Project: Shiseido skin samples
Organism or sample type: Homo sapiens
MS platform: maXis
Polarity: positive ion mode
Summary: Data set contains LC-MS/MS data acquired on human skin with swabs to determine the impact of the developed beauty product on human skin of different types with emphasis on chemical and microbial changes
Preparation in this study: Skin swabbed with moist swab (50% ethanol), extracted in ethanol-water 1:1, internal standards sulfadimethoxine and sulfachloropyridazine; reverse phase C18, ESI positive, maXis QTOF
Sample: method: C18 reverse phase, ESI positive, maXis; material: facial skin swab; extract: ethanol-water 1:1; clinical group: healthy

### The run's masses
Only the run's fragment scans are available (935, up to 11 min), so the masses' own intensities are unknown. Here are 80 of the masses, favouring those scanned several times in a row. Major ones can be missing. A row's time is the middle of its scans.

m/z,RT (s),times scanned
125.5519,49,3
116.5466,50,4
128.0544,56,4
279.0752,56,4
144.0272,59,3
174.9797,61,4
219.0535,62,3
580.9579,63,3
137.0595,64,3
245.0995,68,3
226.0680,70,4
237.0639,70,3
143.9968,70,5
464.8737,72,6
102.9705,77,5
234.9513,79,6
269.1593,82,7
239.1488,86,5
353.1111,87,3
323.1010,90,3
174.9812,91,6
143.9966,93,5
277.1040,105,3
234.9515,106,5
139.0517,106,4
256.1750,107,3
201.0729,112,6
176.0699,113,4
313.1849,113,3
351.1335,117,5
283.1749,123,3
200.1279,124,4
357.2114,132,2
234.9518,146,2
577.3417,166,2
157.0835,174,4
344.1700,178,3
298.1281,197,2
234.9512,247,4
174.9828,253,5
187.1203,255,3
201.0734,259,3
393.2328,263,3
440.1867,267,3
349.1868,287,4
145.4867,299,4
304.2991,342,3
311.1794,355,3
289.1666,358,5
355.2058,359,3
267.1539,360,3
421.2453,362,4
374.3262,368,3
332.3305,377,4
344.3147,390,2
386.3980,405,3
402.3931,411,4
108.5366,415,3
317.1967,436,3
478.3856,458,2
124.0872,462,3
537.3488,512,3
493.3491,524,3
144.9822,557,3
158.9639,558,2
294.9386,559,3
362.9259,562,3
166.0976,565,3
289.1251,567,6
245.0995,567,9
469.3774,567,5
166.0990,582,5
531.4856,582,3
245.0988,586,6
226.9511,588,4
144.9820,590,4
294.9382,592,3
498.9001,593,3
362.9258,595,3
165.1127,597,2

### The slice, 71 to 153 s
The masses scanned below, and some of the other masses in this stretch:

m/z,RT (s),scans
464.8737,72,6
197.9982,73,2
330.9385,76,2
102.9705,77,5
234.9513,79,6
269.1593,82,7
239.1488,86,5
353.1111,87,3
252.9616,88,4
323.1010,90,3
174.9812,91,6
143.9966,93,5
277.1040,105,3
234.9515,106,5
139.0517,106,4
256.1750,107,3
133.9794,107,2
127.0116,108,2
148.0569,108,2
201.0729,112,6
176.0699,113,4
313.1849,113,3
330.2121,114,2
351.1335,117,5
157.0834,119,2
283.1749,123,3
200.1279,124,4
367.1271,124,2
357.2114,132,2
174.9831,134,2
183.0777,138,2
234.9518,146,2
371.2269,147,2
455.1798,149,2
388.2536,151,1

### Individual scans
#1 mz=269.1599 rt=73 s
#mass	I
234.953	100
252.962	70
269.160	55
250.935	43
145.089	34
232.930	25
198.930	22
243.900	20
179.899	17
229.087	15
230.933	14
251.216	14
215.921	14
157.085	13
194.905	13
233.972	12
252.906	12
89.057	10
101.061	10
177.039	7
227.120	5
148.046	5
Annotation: Ion formula probably C11H25O7+. This scan alone may not settle the call. Much of the strong signal is not assigned to this ion.

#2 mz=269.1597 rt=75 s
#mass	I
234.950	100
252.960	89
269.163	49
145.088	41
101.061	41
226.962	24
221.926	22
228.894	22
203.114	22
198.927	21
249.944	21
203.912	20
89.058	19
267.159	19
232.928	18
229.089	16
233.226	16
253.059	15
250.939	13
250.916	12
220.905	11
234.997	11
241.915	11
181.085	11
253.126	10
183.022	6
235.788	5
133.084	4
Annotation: Ion formula probably C11H25O7+. This scan alone may not settle the call. Much of the strong signal is not assigned to this ion.

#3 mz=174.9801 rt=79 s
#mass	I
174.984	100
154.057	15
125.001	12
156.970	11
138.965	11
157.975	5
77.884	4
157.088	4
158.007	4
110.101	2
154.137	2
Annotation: Likely inorganic or metal-containing ion. This scan alone may not settle the call. Confidence 0.59.

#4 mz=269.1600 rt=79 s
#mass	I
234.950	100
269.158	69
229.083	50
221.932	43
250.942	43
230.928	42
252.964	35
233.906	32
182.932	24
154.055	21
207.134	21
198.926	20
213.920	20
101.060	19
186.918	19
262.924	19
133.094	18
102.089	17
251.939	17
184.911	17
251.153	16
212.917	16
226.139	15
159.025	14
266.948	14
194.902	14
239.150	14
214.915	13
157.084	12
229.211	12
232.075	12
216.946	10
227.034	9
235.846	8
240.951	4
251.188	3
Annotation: Ion formula probably C11H25O7+. This scan alone may not settle the call. Much of the strong signal is not assigned to this ion.

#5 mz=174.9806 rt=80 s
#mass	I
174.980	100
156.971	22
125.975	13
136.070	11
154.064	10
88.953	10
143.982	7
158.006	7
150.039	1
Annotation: Likely inorganic or metal-containing ion. This scan alone may not settle the call. Confidence 0.73.

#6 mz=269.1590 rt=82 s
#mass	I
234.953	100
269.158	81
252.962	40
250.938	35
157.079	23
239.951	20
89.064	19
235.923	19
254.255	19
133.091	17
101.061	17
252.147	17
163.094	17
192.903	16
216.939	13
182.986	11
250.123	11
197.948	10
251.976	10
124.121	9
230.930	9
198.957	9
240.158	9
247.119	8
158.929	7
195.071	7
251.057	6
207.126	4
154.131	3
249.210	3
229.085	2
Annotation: Ion formula probably C11H25O7+. This scan alone may not settle the call. Much of the strong signal is not assigned to this ion.

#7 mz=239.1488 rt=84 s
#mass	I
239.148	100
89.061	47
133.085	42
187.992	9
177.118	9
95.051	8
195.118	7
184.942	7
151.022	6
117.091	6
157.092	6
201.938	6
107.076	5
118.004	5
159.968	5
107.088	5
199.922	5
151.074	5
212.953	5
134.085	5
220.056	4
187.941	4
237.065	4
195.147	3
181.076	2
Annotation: Likely pentaethylene glycol, OCCOCCOCCOCCOCCO (C10H22O6, [M+H]+). Confidence 0.74. Class: Organooxygen compounds. This scan alone may not settle the call.
Chance of each structure for C10H22O6 [M+H]+:
  pentaethylene glycol, OCCOCCOCCOCCOCCO, p=0.74
  none of these, p=0.26
Fragment ions:
  89.061: C4H9O2+ (piece *CCOCCO)
  117.091: C6H13O2+
  133.085: C6H13O3+ (piece *CCOCCOCCO)
  151.074: C9H11O2+
  239.148: C10H23O6+ (precursor)

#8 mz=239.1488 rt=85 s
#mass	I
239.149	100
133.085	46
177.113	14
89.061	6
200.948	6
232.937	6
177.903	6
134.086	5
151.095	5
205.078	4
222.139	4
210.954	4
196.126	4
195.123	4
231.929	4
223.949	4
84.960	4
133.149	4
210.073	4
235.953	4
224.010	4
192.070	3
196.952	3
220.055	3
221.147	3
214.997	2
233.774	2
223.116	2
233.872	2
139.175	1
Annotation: Likely pentaethylene glycol, OCCOCCOCCOCCOCCO (C10H22O6, [M+H]+). Confidence 0.86. Class: Organooxygen compounds. This scan alone may not settle the call.
Chance of each structure for C10H22O6 [M+H]+:
  pentaethylene glycol, OCCOCCOCCOCCOCCO, p=0.86
  none of these, p=0.14
Fragment ions:
  89.061: C4H9O2+ (piece *CCOCCO)
  133.085: C6H13O3+ (piece *CCOCCOCCO)
  177.113: C8H17O4+ (piece *CCOCCOCCOCCO)
  195.123: C8H19O5+
  223.116: C9H19O6+
  239.149: C10H23O6+ (precursor)

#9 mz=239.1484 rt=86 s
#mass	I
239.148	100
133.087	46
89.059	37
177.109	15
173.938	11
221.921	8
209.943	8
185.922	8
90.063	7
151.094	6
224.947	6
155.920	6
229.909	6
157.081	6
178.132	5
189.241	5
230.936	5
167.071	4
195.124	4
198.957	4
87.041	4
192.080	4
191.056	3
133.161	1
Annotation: [M+H]+ of C10H22O6; best candidate, uncertain: pentaethylene glycol, OCCOCCOCCOCCOCCO.

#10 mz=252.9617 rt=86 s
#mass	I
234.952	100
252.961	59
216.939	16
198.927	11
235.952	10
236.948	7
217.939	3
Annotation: Likely inorganic or metal-containing ion. Confidence 0.80.

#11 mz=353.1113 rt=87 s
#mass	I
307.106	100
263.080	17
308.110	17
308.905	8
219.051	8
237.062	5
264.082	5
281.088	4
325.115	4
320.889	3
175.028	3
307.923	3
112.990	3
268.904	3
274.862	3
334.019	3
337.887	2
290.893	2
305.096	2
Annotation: Ion formula probably C19H17N2O5+. This scan alone may not settle the call. Confidence 0.71.
Fragment ions:
  263.080: C16H11N2O2+
  307.106: C18H15N2O3+

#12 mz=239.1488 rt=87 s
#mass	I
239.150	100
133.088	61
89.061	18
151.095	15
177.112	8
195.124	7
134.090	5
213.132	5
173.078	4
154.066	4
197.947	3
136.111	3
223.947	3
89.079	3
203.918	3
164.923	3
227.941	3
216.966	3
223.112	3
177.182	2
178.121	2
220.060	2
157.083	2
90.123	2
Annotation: Likely pentaethylene glycol, OCCOCCOCCOCCOCCO (C10H22O6, [M+H]+). Confidence 0.86. Class: Organooxygen compounds. This scan alone may not settle the call.
Chance of each structure for C10H22O6 [M+H]+:
  pentaethylene glycol, OCCOCCOCCOCCOCCO, p=0.86
  none of these, p=0.14
Fragment ions:
  89.061: C4H9O2+ (piece *CCOCCO)
  133.088: C6H13O3+ (piece *CCOCCOCCO)
  151.095: C6H15O4+ (piece *OCCOCCOCCO)
  177.112: C8H17O4+ (piece *CCOCCOCCOCCO)
  195.124: C8H19O5+
  239.150: C10H23O6+ (precursor)

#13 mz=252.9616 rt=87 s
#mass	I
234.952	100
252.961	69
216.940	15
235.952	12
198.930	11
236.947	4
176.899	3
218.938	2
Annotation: Likely inorganic or metal-containing ion. Confidence 0.80.

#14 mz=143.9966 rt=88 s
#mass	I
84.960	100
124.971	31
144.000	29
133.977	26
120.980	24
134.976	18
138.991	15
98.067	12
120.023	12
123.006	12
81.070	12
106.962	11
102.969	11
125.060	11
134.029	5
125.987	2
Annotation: Likely inorganic or metal-containing ion. Confidence 0.80.

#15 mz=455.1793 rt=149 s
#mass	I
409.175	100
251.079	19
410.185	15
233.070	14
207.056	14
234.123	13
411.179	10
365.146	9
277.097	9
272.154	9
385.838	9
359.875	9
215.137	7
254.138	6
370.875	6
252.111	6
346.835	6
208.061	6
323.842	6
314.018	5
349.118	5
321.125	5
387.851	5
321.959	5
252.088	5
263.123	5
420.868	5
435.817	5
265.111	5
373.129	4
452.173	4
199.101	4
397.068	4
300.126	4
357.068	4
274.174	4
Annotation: Ranked ion formulas (unconfirmed): C24H27N2O7+, score 0.47. Losses from the precursor: CH2O2 to 409.175.

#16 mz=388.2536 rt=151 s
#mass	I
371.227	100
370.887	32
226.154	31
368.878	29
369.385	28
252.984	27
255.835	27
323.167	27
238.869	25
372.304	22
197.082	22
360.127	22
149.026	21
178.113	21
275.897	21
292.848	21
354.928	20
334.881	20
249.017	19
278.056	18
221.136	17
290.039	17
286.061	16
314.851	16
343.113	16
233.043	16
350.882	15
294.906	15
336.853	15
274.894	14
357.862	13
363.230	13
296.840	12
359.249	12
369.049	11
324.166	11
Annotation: Ion formula C16H38NO9+; adduct and structure open. This scan alone may not settle the call. Much of the strong signal is not assigned to this ion.

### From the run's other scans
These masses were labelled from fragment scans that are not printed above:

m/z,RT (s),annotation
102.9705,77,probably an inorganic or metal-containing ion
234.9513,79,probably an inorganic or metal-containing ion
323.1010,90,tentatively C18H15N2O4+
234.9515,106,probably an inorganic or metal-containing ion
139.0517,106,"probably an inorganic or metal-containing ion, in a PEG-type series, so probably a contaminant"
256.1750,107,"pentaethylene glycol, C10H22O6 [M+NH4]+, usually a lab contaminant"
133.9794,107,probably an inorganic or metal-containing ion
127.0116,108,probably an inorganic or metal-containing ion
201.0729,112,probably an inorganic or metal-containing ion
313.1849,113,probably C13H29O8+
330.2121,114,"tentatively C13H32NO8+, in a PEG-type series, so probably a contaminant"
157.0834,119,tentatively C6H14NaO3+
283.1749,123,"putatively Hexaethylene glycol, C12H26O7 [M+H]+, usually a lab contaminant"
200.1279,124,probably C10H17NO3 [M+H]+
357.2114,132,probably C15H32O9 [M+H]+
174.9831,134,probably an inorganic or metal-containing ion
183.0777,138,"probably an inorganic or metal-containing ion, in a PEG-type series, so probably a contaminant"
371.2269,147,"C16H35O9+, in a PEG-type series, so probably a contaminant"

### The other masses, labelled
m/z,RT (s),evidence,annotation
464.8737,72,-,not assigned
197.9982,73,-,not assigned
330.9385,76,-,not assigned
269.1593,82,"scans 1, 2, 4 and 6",tentatively C11H25O7+ (the spectrum may be mixed)
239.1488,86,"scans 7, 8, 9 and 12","likely pentaethylene glycol, C10H22O6 [M+H]+, usually a lab contaminant"
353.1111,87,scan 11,tentatively C19H17N2O5+
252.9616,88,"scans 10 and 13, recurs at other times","probably an inorganic or metal-containing ion (perhaps background, or a peak's tail)"
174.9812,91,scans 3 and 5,probably an inorganic or metal-containing ion
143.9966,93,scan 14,probably an inorganic or metal-containing ion
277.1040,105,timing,"probably [M+K]+ of the molecule that gives 256.1750 (pentaethylene glycol), usually a lab contaminant"
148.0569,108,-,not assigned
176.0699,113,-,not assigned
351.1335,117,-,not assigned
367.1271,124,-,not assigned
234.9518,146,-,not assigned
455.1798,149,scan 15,not assigned
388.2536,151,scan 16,probably C16H38NO9+ (the spectrum may be mixed)

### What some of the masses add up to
- At 107 s, 2 masses probably come from one molecule, pentaethylene glycol (C10H22O6), usually a lab contaminant: 256.1750 [M+NH4]+ and 277.1040 [M+K]+.